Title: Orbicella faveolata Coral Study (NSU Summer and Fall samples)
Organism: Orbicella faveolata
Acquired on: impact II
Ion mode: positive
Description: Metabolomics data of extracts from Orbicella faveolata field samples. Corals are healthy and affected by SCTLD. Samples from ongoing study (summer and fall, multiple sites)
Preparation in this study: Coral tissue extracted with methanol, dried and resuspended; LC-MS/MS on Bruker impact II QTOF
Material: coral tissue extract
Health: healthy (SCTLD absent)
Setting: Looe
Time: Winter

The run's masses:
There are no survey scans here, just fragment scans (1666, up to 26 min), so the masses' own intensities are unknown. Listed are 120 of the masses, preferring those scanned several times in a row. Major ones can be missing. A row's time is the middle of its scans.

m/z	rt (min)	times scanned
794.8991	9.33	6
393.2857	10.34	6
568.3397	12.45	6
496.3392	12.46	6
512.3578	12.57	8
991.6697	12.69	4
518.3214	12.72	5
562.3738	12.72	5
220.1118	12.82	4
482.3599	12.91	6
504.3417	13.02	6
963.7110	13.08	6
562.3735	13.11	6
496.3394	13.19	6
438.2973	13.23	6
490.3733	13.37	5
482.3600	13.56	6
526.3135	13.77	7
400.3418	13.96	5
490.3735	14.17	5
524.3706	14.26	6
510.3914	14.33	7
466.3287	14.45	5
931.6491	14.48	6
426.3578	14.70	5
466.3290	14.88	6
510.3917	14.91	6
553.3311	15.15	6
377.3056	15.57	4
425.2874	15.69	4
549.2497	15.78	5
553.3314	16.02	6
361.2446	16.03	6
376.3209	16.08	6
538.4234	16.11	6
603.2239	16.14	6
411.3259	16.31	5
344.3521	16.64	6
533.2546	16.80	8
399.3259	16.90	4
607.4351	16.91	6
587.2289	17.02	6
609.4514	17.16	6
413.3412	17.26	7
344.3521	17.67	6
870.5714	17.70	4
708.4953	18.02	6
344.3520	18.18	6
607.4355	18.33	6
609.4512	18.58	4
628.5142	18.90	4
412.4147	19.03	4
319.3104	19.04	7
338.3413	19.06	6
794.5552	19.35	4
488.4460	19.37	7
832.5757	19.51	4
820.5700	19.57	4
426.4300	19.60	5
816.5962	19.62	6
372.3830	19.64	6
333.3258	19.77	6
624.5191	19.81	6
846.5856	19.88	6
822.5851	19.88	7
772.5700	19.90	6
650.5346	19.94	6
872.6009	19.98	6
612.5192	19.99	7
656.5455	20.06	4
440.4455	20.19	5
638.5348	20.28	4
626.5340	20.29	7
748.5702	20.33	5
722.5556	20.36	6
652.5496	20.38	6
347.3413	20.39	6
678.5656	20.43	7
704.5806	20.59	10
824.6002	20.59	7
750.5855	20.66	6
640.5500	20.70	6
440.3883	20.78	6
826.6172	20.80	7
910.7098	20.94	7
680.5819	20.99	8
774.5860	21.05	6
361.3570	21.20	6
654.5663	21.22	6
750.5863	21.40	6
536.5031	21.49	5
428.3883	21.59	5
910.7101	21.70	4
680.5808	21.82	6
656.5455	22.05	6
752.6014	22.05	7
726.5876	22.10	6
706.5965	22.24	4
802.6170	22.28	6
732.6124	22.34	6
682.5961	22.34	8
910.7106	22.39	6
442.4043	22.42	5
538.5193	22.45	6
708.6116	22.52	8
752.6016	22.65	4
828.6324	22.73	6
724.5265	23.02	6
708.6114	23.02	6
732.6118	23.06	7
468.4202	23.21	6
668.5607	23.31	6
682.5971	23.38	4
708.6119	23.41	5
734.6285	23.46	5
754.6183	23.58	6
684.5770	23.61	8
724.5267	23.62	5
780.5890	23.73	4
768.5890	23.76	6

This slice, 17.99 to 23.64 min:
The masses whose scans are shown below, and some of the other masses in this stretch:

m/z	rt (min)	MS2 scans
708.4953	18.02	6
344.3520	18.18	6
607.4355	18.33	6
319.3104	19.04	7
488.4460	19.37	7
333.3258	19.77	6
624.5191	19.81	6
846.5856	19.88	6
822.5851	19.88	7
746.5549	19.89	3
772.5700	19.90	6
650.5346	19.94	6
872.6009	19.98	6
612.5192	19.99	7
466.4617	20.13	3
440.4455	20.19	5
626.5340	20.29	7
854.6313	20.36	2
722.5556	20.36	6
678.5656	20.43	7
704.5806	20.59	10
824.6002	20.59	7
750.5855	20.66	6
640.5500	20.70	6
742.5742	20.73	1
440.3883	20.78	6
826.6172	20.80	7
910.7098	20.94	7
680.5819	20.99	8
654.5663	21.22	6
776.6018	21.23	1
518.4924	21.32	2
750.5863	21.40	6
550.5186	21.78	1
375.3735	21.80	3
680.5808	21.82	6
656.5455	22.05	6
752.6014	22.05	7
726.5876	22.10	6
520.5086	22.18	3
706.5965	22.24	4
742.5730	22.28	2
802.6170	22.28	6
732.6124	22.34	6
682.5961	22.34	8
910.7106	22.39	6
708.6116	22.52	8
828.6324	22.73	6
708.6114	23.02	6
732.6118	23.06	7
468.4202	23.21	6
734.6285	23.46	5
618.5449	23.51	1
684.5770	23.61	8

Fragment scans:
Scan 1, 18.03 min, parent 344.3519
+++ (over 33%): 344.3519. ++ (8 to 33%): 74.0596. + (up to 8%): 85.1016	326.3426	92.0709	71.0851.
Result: Ion C21H46NO2+, likely [M+H]+ of C21H45NO2; structure open.
Peaks:
  m/z 344.3519 precursor
  m/z 326.3426 C21H44NO+ (H2O lost)
  m/z 92.0709 C3H10NO2+
  m/z 85.1016 C6H13+
  m/z 74.0596 C3H8NO+
  m/z 71.0851 C5H11+
Possible structures for C21H45NO2 [M+H]+ (probability):
  0.11 1-amino-3-octadecoxypropan-2-ol, CCCCCCCCCCCCCCCCCCOCC(O)CN
  0.04 2-amino-3-octadecoxypropan-1-ol, CCCCCCCCCCCCCCCCCCOCC(N)CO
  0.85 none of these

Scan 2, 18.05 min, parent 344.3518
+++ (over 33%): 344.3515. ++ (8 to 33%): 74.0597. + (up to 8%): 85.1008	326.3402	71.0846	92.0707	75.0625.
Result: Ion C21H46NO2+, likely [M+H]+ of C21H45NO2; structure open.
Peaks:
  m/z 344.3515 precursor
  m/z 326.3402 C21H44NO+ (H2O lost)
  m/z 92.0707 C3H10NO2+
  m/z 85.1008 C6H13+
  m/z 74.0597 C3H8NO+
  m/z 71.0846 C5H11+
Possible structures for C21H45NO2 [M+H]+ (probability):
  0.11 1-amino-3-octadecoxypropan-2-ol, CCCCCCCCCCCCCCCCCCOCC(O)CN
  0.04 2-amino-3-octadecoxypropan-1-ol, CCCCCCCCCCCCCCCCCCOCC(N)CO
  0.85 none of these

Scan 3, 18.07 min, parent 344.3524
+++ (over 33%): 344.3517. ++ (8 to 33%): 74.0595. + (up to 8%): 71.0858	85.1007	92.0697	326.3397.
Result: Ion C21H46NO2+, likely [M+H]+ of C21H45NO2; structure open.
Peaks:
  m/z 344.3517 precursor
  m/z 85.1007 C6H13+
  m/z 74.0595 C3H8NO+
  m/z 71.0858 C5H11+
Possible structures for C21H45NO2 [M+H]+ (probability):
  0.11 1-amino-3-octadecoxypropan-2-ol, CCCCCCCCCCCCCCCCCCOCC(O)CN
  0.04 2-amino-3-octadecoxypropan-1-ol, CCCCCCCCCCCCCCCCCCOCC(N)CO
  0.85 none of these

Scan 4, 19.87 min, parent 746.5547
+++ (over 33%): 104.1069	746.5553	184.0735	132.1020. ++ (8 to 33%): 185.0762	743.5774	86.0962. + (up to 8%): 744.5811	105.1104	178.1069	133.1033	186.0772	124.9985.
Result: Small ions: 132.1020 C6H14NO2+, 104.1069 C5H14NO+, 86.0962 C5H12N+. Commonly read as 104.1069 (choline), though other structures fit.

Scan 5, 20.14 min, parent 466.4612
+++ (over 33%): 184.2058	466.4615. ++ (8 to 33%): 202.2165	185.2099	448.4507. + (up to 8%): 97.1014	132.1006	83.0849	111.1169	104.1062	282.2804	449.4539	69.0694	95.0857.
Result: The ion is C30H60NO2+. Likely class: Fatty Acyls.
Peaks:
  m/z 466.4615 precursor
  m/z 448.4507 C30H58NO+ (H2O lost)
  m/z 202.2165 C12H28NO+
  m/z 184.2058 C12H26N+
  m/z 97.1014 C7H13+

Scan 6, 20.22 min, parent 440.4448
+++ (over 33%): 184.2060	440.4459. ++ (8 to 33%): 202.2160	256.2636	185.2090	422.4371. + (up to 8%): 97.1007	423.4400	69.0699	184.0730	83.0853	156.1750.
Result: Ion C28H58NO2+, likely [M+H]+ of C28H57NO2; structure open.
Peaks:
  m/z 440.4459 precursor
  m/z 422.4371 C28H56NO+ (H2O lost)
  m/z 256.2636 C16H34NO+ (C12H24O lost)
  m/z 202.2160 C12H28NO+
  m/z 184.2060 C12H26N+
  m/z 97.1007 C7H13+

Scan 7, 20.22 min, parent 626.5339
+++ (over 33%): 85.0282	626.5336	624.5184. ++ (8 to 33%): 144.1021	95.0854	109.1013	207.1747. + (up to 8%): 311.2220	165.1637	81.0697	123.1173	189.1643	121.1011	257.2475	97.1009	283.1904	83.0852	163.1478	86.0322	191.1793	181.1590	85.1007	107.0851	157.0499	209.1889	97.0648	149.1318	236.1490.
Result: Tentative formulas, best first: C37H72NO6+ 0.83. If C37H72NO6+: peaks explained: 311.2220 C18H31O4+, 207.1747 C14H23O+, 189.1643 C14H21+, 165.1637 C12H21+, 123.1173 C9H15+, 109.1013 C8H13+, 95.0854 C7H11+, 85.0282 C4H5O2+, 81.0697 C6H9+.

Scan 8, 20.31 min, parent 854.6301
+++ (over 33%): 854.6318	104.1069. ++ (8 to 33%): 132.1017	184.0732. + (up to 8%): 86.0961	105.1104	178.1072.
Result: Small ions: 104.1069 C5H14NO+, 86.0961 C5H12N+. Commonly read as 104.1069 (choline), though other structures fit.

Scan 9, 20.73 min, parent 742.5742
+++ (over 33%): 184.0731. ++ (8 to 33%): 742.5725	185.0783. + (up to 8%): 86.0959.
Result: Ion C42H81NO7P+, likely [M+H]+ of C42H80NO7P; structure open.

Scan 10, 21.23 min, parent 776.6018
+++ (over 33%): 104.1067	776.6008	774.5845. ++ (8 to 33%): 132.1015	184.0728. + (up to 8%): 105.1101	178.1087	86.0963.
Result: Tentative composition C46H82NO8+.
Peaks:
  m/z 776.6008 precursor
  m/z 132.1015 C6H14NO2+
  m/z 104.1067 C5H14NO+
  m/z 86.0963 C5H12N+

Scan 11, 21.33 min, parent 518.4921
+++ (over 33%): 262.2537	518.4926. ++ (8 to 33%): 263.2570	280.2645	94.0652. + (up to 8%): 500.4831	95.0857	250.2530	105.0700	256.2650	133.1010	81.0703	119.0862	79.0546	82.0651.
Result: The ion is C34H64NO2+.
Peaks:
  m/z 518.4926 precursor
  m/z 500.4831 C34H62NO+ (H2O lost)
  m/z 280.2645 C18H34NO+
  m/z 262.2537 C18H32N+
  m/z 250.2530 C17H32N+
  m/z 105.0700 C8H9+
  m/z 95.0857 C7H11+
  m/z 94.0652 C6H8N+

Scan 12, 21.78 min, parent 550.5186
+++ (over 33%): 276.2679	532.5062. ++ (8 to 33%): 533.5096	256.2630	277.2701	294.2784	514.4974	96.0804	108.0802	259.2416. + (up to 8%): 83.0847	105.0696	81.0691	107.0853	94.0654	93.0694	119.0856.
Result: Tentatively the lipid Cer 35:2;O2 (C35H67NO3, [M+H]+).
Peaks:
  m/z 532.5062 C35H66NO2+ (H2O lost)
  m/z 514.4974 C35H64NO+ (2 H2O lost)
  m/z 294.2784 C19H36NO+
  m/z 276.2679 C19H34N+
  m/z 259.2416 C19H31+
  m/z 256.2630 C16H34NO+
  m/z 119.0856 C9H11+
  m/z 108.0802 C7H10N+
  m/z 107.0853 C8H11+
  m/z 105.0696 C8H9+
  m/z 96.0804 C6H10N+
  m/z 94.0654 C6H8N+
  m/z 93.0694 C7H9+
  m/z 83.0847 C6H11+
  m/z 81.0691 C6H9+

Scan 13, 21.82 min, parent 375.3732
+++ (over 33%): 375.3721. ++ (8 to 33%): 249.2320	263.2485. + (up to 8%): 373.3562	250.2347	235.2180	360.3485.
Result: Tentative composition C25H47N2+.
Peaks:
  m/z 375.3721 precursor
  m/z 360.3485 C24H44N2+•
  m/z 263.2485 C17H31N2+ (C8H16 lost)
  m/z 249.2320 C16H29N2+ (C9H18 lost)
  m/z 235.2180 C15H27N2+ (C10H20 lost)

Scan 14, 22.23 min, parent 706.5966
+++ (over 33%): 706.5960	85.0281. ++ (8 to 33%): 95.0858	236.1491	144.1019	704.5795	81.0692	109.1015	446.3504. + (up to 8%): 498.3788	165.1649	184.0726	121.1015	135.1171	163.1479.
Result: Tentative composition C43H80NO6+.
Peaks:
  m/z 706.5960 precursor
  m/z 498.3788 C28H52NO6+
  m/z 236.1491 C10H22NO5+
  m/z 163.1479 C12H19+
  m/z 144.1019 C7H14NO2+
  m/z 135.1171 C10H15+
  m/z 121.1015 C9H13+
  m/z 109.1015 C8H13+
  m/z 95.0858 C7H11+
  m/z 85.0281 C4H5O2+
  m/z 81.0692 C6H9+

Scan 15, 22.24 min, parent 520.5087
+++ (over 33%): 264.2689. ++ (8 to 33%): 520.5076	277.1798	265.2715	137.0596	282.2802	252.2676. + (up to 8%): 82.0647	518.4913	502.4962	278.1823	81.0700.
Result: The fragments point to ceramide: Cer 18:1;O2/16:0, C34H67NO3, [M+H-H2O]+. Double-bond positions are not determined.
Peaks:
  m/z 520.5076 precursor
  m/z 282.2802 C18H36NO+
  m/z 264.2689 C18H34N+
  m/z 252.2676 C17H34N+
  m/z 137.0596 C8H9O2+
  m/z 82.0647 C5H8N+

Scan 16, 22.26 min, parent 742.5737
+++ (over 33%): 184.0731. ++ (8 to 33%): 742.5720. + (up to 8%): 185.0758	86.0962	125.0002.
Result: ether phosphatidylcholine; PC O-34:3; C42H80NO7P; [M+H]+.
Peaks:
  m/z 742.5720 precursor
  m/z 86.0962 C5H12N+

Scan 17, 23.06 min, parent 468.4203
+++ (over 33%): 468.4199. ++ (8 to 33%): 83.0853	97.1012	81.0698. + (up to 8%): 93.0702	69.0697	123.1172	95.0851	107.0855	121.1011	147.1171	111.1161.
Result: Formula C32H53NO ([M+H]+), rings plus double bonds: 7. No structure assigned.
Peaks:
  m/z 468.4199 precursor
  m/z 147.1171 C11H15+
  m/z 123.1172 C9H15+
  m/z 121.1011 C9H13+
  m/z 111.1161 C8H15+
  m/z 107.0855 C8H11+
  m/z 97.1012 C7H13+
  m/z 95.0851 C7H11+
  m/z 93.0702 C7H9+
  m/z 83.0853 C6H11+
  m/z 81.0698 C6H9+
  m/z 69.0697 C5H9+

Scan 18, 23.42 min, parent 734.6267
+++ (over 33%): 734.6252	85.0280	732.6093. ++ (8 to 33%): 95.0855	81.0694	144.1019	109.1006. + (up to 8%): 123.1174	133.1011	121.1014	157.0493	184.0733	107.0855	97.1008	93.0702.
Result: Tentative composition C45H84NO6+.
Peaks:
  m/z 734.6252 precursor
  m/z 157.0493 C7H9O4+
  m/z 144.1019 C7H14NO2+
  m/z 133.1011 C10H13+
  m/z 123.1174 C9H15+
  m/z 121.1014 C9H13+
  m/z 109.1006 C8H13+
  m/z 107.0855 C8H11+
  m/z 97.1008 C7H13+
  m/z 95.0855 C7H11+
  m/z 93.0702 C7H9+
  m/z 85.0280 C4H5O2+
  m/z 81.0694 C6H9+

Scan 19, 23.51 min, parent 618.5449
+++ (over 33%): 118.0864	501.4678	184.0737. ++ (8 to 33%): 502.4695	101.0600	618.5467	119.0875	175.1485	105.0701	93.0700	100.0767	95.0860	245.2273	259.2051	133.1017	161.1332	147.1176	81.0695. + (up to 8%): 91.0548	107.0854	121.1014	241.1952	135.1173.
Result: Tentative formulas, best first: C39H72NO4+ 0.82. If C39H72NO4+: fragment formulas: 501.4678 C34H61O2+, 259.2051 C18H27O+, 245.2273 C18H29+, 241.1952 C18H25+, 175.1485 C13H19+, 161.1332 C12H17+, 147.1176 C11H15+, 135.1173 C10H15+, 133.1017 C10H13+, 121.1014 C9H13+, 107.0854 C8H11+, 105.0701 C8H9+, 101.0600 C5H9O2+, 95.0860 C7H11+, 93.0700 C7H9+, 91.0548 C7H7+, 81.0695 C6H9+.

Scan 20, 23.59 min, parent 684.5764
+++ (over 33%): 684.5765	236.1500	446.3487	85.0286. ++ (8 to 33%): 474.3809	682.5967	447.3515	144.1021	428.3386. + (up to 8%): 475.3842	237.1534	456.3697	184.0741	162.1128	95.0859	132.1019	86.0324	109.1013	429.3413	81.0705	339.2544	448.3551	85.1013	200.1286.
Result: DGTS 30:0, C40H77NO7, [M+H]+; DGTS or DGTA betaine lipid by its class-specific fragments.
Peaks:
  m/z 684.5765 precursor
  m/z 474.3809 C26H52NO6+
  m/z 456.3697 C26H50NO5+
  m/z 446.3487 C24H48NO6+
  m/z 428.3386 C24H46NO5+
  m/z 236.1500 C10H22NO5+
  m/z 162.1128 C7H16NO3+
  m/z 144.1021 C7H14NO2+
  m/z 132.1019 C6H14NO2+
  m/z 95.0859 C7H11+
  m/z 85.0286 C4H5O2+

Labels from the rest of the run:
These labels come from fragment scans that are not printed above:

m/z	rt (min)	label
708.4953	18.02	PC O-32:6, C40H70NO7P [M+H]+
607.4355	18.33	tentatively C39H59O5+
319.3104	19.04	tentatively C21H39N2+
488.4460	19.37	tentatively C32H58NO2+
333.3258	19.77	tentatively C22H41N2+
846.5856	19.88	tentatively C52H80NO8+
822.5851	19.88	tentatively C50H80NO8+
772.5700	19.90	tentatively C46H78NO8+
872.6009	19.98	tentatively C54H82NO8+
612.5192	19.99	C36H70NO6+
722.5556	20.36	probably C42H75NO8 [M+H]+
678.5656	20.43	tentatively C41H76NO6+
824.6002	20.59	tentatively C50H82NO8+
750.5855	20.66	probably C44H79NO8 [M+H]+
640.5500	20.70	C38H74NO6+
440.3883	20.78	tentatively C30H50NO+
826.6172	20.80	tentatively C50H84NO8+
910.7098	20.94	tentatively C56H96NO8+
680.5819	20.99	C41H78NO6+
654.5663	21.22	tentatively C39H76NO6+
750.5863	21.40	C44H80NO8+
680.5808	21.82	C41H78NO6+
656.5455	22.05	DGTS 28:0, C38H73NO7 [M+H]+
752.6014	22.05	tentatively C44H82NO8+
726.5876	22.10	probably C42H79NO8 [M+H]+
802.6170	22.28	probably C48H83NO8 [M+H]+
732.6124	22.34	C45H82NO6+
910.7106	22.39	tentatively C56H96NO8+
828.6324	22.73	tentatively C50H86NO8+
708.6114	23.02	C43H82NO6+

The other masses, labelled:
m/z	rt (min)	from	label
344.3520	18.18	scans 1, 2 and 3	probably C21H45NO2 [M+H]+
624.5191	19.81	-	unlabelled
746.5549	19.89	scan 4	unlabelled
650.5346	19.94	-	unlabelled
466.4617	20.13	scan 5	C30H60NO2+
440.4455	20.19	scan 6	probably C28H57NO2 [M+H]+
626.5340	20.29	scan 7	unlabelled
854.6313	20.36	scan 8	unlabelled
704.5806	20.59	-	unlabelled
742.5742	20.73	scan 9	probably C42H80NO7P [M+H]+
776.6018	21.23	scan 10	tentatively C46H82NO8+
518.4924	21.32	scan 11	C34H64NO2+
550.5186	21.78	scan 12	tentatively Cer 35:2;O2, C35H67NO3 [M+H]+
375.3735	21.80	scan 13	tentatively C25H47N2+
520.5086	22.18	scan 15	Cer 18:1;O2/16:0, C34H67NO3 [M+H-H2O]+
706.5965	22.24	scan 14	tentatively C43H80NO6+
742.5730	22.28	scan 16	PC O-34:3, C42H80NO7P [M+H]+
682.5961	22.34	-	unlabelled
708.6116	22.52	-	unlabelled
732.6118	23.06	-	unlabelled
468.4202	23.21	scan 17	probably C32H53NO [M+H]+
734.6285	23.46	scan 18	tentatively C45H84NO6+
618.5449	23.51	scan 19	unlabelled
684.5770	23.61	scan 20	DGTS 30:0, C40H77NO7 [M+H]+